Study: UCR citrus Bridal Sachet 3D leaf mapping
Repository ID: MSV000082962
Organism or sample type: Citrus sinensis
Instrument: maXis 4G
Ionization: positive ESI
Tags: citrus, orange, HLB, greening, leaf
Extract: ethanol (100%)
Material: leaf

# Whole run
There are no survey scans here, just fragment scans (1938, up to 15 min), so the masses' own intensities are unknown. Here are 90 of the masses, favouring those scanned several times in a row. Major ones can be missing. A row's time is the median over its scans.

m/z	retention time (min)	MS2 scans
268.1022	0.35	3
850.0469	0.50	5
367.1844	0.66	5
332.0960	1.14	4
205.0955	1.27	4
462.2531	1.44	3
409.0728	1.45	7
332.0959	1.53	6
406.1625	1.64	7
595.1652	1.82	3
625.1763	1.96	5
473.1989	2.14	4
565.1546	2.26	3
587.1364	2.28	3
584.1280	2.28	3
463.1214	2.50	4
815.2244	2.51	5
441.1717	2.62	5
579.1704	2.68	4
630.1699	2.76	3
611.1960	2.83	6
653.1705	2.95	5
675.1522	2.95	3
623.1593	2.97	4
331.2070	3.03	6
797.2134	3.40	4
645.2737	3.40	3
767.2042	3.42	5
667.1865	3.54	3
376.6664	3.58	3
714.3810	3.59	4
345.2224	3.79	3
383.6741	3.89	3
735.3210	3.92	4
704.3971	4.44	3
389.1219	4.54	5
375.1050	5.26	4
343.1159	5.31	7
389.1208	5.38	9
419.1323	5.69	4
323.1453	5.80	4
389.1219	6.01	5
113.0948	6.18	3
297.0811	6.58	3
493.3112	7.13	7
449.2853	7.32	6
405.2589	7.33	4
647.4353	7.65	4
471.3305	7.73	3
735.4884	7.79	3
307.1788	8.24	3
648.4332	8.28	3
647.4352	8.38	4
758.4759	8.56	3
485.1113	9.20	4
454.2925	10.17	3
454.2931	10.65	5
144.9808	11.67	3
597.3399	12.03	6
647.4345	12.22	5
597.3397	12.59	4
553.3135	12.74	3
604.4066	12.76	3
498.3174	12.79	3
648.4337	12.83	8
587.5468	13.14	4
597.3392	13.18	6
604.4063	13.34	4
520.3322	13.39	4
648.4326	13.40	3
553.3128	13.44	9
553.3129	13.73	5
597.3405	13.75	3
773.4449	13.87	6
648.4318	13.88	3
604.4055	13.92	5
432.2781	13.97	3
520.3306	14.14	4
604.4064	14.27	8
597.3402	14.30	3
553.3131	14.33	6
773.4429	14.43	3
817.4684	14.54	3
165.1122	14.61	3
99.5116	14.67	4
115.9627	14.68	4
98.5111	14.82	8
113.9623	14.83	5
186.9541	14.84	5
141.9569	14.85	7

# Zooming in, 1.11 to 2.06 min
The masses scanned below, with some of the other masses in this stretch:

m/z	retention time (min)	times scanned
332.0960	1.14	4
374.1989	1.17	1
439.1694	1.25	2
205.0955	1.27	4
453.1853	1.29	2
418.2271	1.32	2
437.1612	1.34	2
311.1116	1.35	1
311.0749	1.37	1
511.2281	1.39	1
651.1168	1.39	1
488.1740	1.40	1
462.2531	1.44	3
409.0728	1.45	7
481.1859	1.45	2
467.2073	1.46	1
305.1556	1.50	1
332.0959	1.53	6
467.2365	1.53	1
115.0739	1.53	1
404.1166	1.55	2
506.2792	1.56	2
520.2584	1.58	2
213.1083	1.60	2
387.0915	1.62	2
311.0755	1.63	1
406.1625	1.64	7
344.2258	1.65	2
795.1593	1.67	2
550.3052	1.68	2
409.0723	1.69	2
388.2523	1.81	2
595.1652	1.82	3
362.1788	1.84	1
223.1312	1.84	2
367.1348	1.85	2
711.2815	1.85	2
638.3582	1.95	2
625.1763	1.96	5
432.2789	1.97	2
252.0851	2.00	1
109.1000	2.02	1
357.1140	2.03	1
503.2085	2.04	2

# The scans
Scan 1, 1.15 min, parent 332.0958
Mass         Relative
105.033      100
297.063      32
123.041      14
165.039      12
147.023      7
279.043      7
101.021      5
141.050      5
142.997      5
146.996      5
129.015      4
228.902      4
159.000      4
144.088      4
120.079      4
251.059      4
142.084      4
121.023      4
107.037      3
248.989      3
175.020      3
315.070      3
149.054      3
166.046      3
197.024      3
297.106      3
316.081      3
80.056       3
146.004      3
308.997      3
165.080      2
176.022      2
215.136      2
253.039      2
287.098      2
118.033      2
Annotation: [M+NH4]+ of C13H14O9; best candidate, uncertain: 2-benzoyloxy-3,4,5-trihydroxyhexanedioic acid, O=C(OC(C(=O)O)C(O)C(O)C(O)C(=O)O)c1ccccc1. This scan alone may not settle the call.
Peaks: m/z 105.033 C7H5O+; m/z 142.997 C5H3O5+ (loss of C8H15NO4); m/z 165.039 C5H9O6+ (loss of C8H9NO3)
Chance of each structure for C13H14O9 [M+NH4]+: 2-benzoyloxy-3,4,5-trihydroxyhexanedioic acid, O=C(OC(C(=O)O)C(O)C(O)C(O)C(=O)O)c1ccccc1, p=52%; other, p=48%

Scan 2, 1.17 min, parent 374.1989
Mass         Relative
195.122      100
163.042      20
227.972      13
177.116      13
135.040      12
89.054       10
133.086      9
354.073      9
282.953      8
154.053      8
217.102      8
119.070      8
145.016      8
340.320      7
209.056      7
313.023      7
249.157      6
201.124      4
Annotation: Tentatively OCCOCCOCCOCCOC1OC(CO)C(O)C(O)C1O or a related isomer (C14H28O10, [M+NH4]+). This scan alone may not settle the call.
Peaks: m/z 119.070 C5H11O3+; m/z 133.086 C6H13O3+; m/z 195.122 C8H19O5+ (loss of C6H13NO5)

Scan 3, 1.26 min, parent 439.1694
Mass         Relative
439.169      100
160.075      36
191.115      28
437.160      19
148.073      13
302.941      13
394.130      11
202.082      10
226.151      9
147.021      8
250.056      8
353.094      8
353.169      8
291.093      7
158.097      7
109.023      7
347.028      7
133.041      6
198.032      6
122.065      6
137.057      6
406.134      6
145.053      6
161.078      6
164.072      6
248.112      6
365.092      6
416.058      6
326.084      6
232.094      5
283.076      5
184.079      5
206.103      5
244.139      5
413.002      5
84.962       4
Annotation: C20H27N2O9+; most likely C20H26N2O9 as [M+H]+. No structure assigned. This scan alone may not settle the call.
Peaks: m/z 158.097 C11H12N+; m/z 160.075 C10H10NO+; m/z 206.103 C8H16NO5+; m/z 232.094 C13H14NO3+; m/z 248.112 C10H18NO6+ (loss of C10H9NO3); m/z 250.056 C8H12NO8+ (loss of C12H15NO); m/z 283.076 C8H15N2O9+ (loss of C12H12); m/z 326.084 C14H16NO8+ (loss of C6H11NO); m/z 353.094 C15H17N2O8+ (loss of C5H10O); m/z 353.169 C17H25N2O6+ (loss of C3H2O3); m/z 439.169 precursor
Chance of each structure for C20H26N2O9 [M+H]+: CNCCc1c[nH]c2ccc(OC3OC(COC(=O)CC(=O)O)C(O)C(O)C3O)cc12 (in silico), p=16%; other, p=84%

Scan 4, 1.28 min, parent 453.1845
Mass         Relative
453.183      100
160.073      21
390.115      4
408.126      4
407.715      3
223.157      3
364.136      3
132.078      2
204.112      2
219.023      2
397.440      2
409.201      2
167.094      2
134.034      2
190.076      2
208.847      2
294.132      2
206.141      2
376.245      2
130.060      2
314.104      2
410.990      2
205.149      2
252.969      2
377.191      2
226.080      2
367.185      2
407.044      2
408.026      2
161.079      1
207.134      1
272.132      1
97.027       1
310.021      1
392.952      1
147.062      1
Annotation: C21H29N2O9+; most likely C21H28N2O9 as [M+H]+. No structure assigned. This scan alone may not settle the call.
Peaks: m/z 97.027 C5H5O2+; m/z 207.134 C8H19N2O4+; m/z 272.132 C9H22NO8+ (loss of C12H7NO); m/z 294.132 C15H20NO5+ (loss of C6H9NO4); m/z 364.136 C18H22NO7+ (loss of C3H7NO2); m/z 367.185 C18H27N2O6+ (loss of C3H2O3); m/z 390.115 C19H20NO8+; m/z 408.126 C19H22NO9+ (loss of C2H7N); m/z 453.183 precursor
Chance of each structure for C21H28N2O9 [M+H]+: CN(C)CCc1c[nH]c2ccc(OC3OC(COC(=O)CC(=O)O)C(O)C(O)C3O)cc12 (in silico), p=10%; CN(C)CCc1c[nH]c2cccc(OC3OC(COC(=O)CC(=O)O)C(O)C(O)C3O)c12 (in silico), p=5%; other, p=85%

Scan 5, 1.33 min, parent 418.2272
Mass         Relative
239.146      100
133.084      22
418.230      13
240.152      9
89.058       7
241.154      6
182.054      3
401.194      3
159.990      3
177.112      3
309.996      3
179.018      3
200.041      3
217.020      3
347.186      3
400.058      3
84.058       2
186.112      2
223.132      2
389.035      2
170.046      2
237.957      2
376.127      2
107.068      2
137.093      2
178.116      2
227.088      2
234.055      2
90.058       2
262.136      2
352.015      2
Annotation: C16H36NO11+; most likely C16H32O11 as [M+NH4]+. No structure assigned. This scan alone may not settle the call.
Peaks: m/z 239.146 C10H23O6+ (loss of C6H13NO5); m/z 418.230 precursor
Chance of each structure for C16H32O11 [M+NH4]+: OCCOCCOCCOCCOCCOC1OC(CO)C(O)C(O)C1O (in silico), p=18%; other, p=82%

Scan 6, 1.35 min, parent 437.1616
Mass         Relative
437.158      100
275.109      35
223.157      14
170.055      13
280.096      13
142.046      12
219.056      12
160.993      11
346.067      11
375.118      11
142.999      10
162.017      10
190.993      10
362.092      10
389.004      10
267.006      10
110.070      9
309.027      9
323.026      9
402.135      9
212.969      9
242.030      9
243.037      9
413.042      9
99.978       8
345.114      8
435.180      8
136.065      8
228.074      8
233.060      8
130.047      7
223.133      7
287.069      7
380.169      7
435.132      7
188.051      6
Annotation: The ion is C16H30NaO12+. This ion alone may not settle the call.

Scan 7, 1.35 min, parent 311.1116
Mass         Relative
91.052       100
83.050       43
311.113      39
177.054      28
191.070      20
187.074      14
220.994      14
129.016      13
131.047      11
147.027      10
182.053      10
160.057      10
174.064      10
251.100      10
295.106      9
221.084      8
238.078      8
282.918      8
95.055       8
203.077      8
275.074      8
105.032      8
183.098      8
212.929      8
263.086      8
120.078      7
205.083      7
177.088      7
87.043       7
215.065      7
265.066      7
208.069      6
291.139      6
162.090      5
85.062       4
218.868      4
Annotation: Mass differences fit C6H12O6 to 131.047. Fragments with one fitting formula: 87.043 C4H7O2+.

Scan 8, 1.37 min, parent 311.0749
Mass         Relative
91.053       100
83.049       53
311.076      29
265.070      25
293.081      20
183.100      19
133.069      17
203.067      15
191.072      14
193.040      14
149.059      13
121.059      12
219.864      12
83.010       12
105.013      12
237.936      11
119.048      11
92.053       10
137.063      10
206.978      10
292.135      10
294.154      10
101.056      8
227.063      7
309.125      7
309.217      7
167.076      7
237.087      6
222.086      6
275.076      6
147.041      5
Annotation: Ion formula probably C14H15O8+. This scan alone may not settle the call.
Peaks: m/z 83.049 C5H7O+; m/z 91.053 C7H7+; m/z 119.048 C8H7O+ (loss of C6H8O7); m/z 149.059 C9H9O2+ (loss of C5H6O6); m/z 265.070 C13H13O6+ (loss of CH2O2); m/z 311.076 precursor

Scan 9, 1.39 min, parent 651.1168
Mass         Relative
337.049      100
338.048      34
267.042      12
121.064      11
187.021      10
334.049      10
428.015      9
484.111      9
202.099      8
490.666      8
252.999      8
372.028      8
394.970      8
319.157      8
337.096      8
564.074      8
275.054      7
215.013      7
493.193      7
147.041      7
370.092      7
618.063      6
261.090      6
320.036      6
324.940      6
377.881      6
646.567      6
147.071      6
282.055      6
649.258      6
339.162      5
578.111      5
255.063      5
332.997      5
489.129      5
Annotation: Ion formula probably C26H28NaO18+. This scan alone may not settle the call.
Peaks: m/z 121.064 C8H9O+; m/z 147.041 C7H8NaO2+; m/z 187.021 C5H8NaO6+

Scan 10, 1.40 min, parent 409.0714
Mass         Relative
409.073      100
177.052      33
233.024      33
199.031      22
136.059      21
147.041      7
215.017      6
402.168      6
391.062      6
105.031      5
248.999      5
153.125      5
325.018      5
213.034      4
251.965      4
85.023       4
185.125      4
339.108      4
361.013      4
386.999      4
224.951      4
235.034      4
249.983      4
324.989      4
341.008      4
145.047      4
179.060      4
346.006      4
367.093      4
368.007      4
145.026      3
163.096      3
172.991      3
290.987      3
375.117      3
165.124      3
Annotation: [M+Na]+ of C16H18O11, probably O-Feruloylgalactaric acid, COc1cc(C=CC(=O)OC(C(=O)O)C(O)C(O)C(O)C(=O)O)ccc1O. This scan alone may not settle the call.
Peaks: m/z 105.031 C5H6NaO+; m/z 145.026 C7H6NaO2+; m/z 145.047 C4H10NaO4+; m/z 147.041 C7H8NaO2+; m/z 177.052 C8H10NaO3+; m/z 248.999 C9H6NaO7+ (loss of C7H12O4); m/z 341.008 C11H10NaO11+ (loss of C5H8); m/z 391.062 C16H16NaO10+ (loss of H2O); m/z 409.073 precursor
Chance of each structure for C16H18O11 [M+Na]+: O-Feruloylgalactaric acid, COc1cc(C=CC(=O)OC(C(=O)O)C(O)C(O)C(O)C(=O)O)ccc1O, p=80%; other, p=20%

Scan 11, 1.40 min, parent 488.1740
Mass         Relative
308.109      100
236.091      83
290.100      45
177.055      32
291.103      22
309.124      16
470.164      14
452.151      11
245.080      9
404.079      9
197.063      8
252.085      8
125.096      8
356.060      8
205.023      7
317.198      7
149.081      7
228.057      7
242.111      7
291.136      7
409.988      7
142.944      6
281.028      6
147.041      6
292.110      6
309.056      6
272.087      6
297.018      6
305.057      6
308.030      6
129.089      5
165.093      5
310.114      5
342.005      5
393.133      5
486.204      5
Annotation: Ion formula probably C21H30NO12+. This scan alone may not settle the call.
Peaks: m/z 125.096 C8H13O+; m/z 149.081 C6H13O4+; m/z 177.055 C10H9O3+; m/z 197.063 C6H13O7+; m/z 236.091 C12H14NO4+; m/z 245.080 C14H13O4+; m/z 252.085 C12H14NO5+; m/z 281.028 C12H9O8+; m/z 290.100 C15H16NO5+ (loss of C6H14O7); m/z 291.136 C20H19O2+; m/z 356.060 C14H14NO10+ (loss of C7H16O2); m/z 404.079 C15H18NO12+ (loss of C6H12); m/z 452.151 C21H26NO10+ (loss of 2 H2O); m/z 470.164 C21H28NO11+ (loss of H2O)

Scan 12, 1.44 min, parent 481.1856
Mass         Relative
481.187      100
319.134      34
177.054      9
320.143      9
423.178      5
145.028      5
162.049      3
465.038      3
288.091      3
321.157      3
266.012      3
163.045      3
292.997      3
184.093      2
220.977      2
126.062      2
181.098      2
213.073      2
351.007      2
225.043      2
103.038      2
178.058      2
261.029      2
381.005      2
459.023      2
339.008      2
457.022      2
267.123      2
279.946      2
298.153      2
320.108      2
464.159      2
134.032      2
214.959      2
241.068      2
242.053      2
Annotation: Ion formula probably C18H34NaO13+. This ion alone may not settle the call.
Peaks: m/z 103.038 C4H7O3+; m/z 145.028 C9H5O2+; m/z 177.054 C10H9O3+; m/z 319.134 C12H24NaO8+ (loss of C6H10O5); m/z 423.178 C16H32NaO11+ (loss of C2H2O2); m/z 481.187 precursor

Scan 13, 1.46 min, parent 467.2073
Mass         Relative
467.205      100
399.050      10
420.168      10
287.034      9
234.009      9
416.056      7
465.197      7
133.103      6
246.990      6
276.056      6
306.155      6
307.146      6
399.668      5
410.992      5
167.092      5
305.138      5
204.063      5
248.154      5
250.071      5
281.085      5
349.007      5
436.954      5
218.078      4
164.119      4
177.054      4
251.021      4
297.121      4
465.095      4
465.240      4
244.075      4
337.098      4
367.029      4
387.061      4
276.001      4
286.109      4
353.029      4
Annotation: The ion is C18H36NaO12+. This ion alone may not settle the call.

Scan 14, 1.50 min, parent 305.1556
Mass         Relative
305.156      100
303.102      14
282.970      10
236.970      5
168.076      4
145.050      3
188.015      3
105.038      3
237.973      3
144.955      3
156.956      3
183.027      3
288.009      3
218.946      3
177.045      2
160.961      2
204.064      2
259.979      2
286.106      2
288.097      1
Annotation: The ion is C12H26NaO7+. This ion alone may not settle the call.

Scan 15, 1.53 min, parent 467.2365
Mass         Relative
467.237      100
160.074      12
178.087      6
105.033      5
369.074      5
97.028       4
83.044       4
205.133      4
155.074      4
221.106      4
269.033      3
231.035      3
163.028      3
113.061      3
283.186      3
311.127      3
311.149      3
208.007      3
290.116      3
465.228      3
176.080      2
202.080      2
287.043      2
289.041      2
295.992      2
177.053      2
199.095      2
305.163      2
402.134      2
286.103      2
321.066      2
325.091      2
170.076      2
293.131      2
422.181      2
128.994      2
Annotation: Mass differences fit C2H7N to 422.181. Fragments with one fitting formula: 113.061 C6H9O2+.

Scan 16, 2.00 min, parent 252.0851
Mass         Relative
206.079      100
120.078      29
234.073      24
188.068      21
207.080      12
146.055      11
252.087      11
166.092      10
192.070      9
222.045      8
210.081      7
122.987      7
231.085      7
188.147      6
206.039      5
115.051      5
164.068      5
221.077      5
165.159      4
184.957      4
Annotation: C12H14NO5+; most likely C12H13NO5 as [M+H]+. No structure assigned. This scan alone may not settle the call.
Peaks: m/z 188.068 C11H10NO2+ (loss of CH2O2 + H2O); m/z 206.079 C11H12NO3+ (loss of CH2O2); m/z 234.073 C12H12NO4+ (loss of H2O); m/z 252.087 precursor
Chance of each structure for C12H13NO5 [M+H]+: n-carboxyacetyl-d-phenylalanine, O=C(O)CC(=O)NC(Cc1ccccc1)C(=O)O, p=9%; 2-[(2-methoxy-2-oxoacetyl)amino]-3-phenylpropanoic acid, COC(=O)C(=O)NC(Cc1ccccc1)C(=O)O (in silico), p=4%; other, p=87%

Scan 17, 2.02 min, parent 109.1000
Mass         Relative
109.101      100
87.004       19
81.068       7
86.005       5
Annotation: The ion is C8H13+. This scan alone may not settle the call.

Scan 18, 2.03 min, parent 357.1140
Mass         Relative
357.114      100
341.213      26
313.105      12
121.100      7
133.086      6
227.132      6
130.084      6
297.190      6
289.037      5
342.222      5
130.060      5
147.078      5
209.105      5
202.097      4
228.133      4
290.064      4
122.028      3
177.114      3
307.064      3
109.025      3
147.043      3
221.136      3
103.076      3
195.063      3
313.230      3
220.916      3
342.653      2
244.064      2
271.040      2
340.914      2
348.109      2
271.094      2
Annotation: Ion formula probably C14H22NaO9+. This ion alone may not settle the call.

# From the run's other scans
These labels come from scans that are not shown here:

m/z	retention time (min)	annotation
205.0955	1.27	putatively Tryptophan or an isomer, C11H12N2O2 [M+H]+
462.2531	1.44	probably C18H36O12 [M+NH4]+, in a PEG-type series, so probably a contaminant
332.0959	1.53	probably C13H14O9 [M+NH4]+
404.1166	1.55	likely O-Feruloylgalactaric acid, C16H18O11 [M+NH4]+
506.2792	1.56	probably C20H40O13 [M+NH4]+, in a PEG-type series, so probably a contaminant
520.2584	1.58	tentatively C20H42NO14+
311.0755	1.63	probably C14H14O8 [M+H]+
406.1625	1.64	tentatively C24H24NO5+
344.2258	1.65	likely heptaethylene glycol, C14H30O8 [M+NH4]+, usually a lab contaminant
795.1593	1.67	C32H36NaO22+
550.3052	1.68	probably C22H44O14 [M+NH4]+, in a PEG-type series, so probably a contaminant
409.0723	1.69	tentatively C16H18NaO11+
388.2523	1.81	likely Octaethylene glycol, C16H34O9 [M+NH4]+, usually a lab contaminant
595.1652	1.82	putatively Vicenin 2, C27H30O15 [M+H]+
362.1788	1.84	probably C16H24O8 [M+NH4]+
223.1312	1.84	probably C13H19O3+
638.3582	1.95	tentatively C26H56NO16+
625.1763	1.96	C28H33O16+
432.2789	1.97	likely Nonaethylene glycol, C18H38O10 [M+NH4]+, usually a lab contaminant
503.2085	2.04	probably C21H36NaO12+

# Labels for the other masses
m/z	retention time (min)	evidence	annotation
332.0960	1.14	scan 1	tentatively 2-benzoyloxy-3,4,5-trihydroxyhexanedioic acid, C13H14O9 [M+NH4]+
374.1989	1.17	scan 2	tentatively OCCOCCOCCOCCOC1OC(CO)C(O)C(O)C1O or an isomer, C14H28O10 [M+NH4]+, usually a lab contaminant
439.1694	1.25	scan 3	probably C20H26N2O9 [M+H]+
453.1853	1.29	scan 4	probably C21H28N2O9 [M+H]+
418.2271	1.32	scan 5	probably C16H32O11 [M+NH4]+, in a PEG-type series, so probably a contaminant
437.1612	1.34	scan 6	probably C16H30NaO12+
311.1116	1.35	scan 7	unknown
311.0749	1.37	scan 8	tentatively C14H15O8+
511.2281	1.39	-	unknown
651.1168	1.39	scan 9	tentatively C26H28NaO18+
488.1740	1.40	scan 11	tentatively C21H30NO12+
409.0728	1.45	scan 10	likely O-Feruloylgalactaric acid, C16H18O11 [M+Na]+
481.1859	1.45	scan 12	tentatively C18H34NaO13+
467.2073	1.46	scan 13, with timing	probably [M+Na]+ of the molecule that gives 462.2531 (C18H36O12), in a PEG-type series, so probably a contaminant
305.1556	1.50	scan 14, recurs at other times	probably C12H26NaO7+ (perhaps background, or a peak's tail)
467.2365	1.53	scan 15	unknown
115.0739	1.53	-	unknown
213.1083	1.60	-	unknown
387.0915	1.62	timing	probably [M+H]+ of the molecule that gives 404.1166 (likely O-Feruloylgalactaric acid)
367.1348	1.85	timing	probably [M+Na]+ of the molecule that gives 362.1788 (C16H24O8)
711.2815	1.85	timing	probably [2M+Na]+ of the molecule that gives 362.1788 (C16H24O8)
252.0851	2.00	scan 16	probably C12H13NO5 [M+H]+
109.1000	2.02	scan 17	probably C8H13+
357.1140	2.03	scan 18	tentatively C14H22NaO9+

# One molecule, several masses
- At 1.44 min, 2 masses probably come from one molecule, C18H36O12, in a PEG-type series, so probably a contaminant: 462.2531 [M+NH4]+ and 467.2073 [M+Na]+.
- At 1.55 min, 2 masses probably come from one molecule, likely O-Feruloylgalactaric acid (C16H18O11): 404.1166 [M+NH4]+ and 387.0915 [M+H]+.
- At 1.84 min, 3 masses probably come from one molecule, C16H24O8: 362.1788 [M+NH4]+, 367.1348 [M+Na]+ and 711.2815 [2M+Na]+.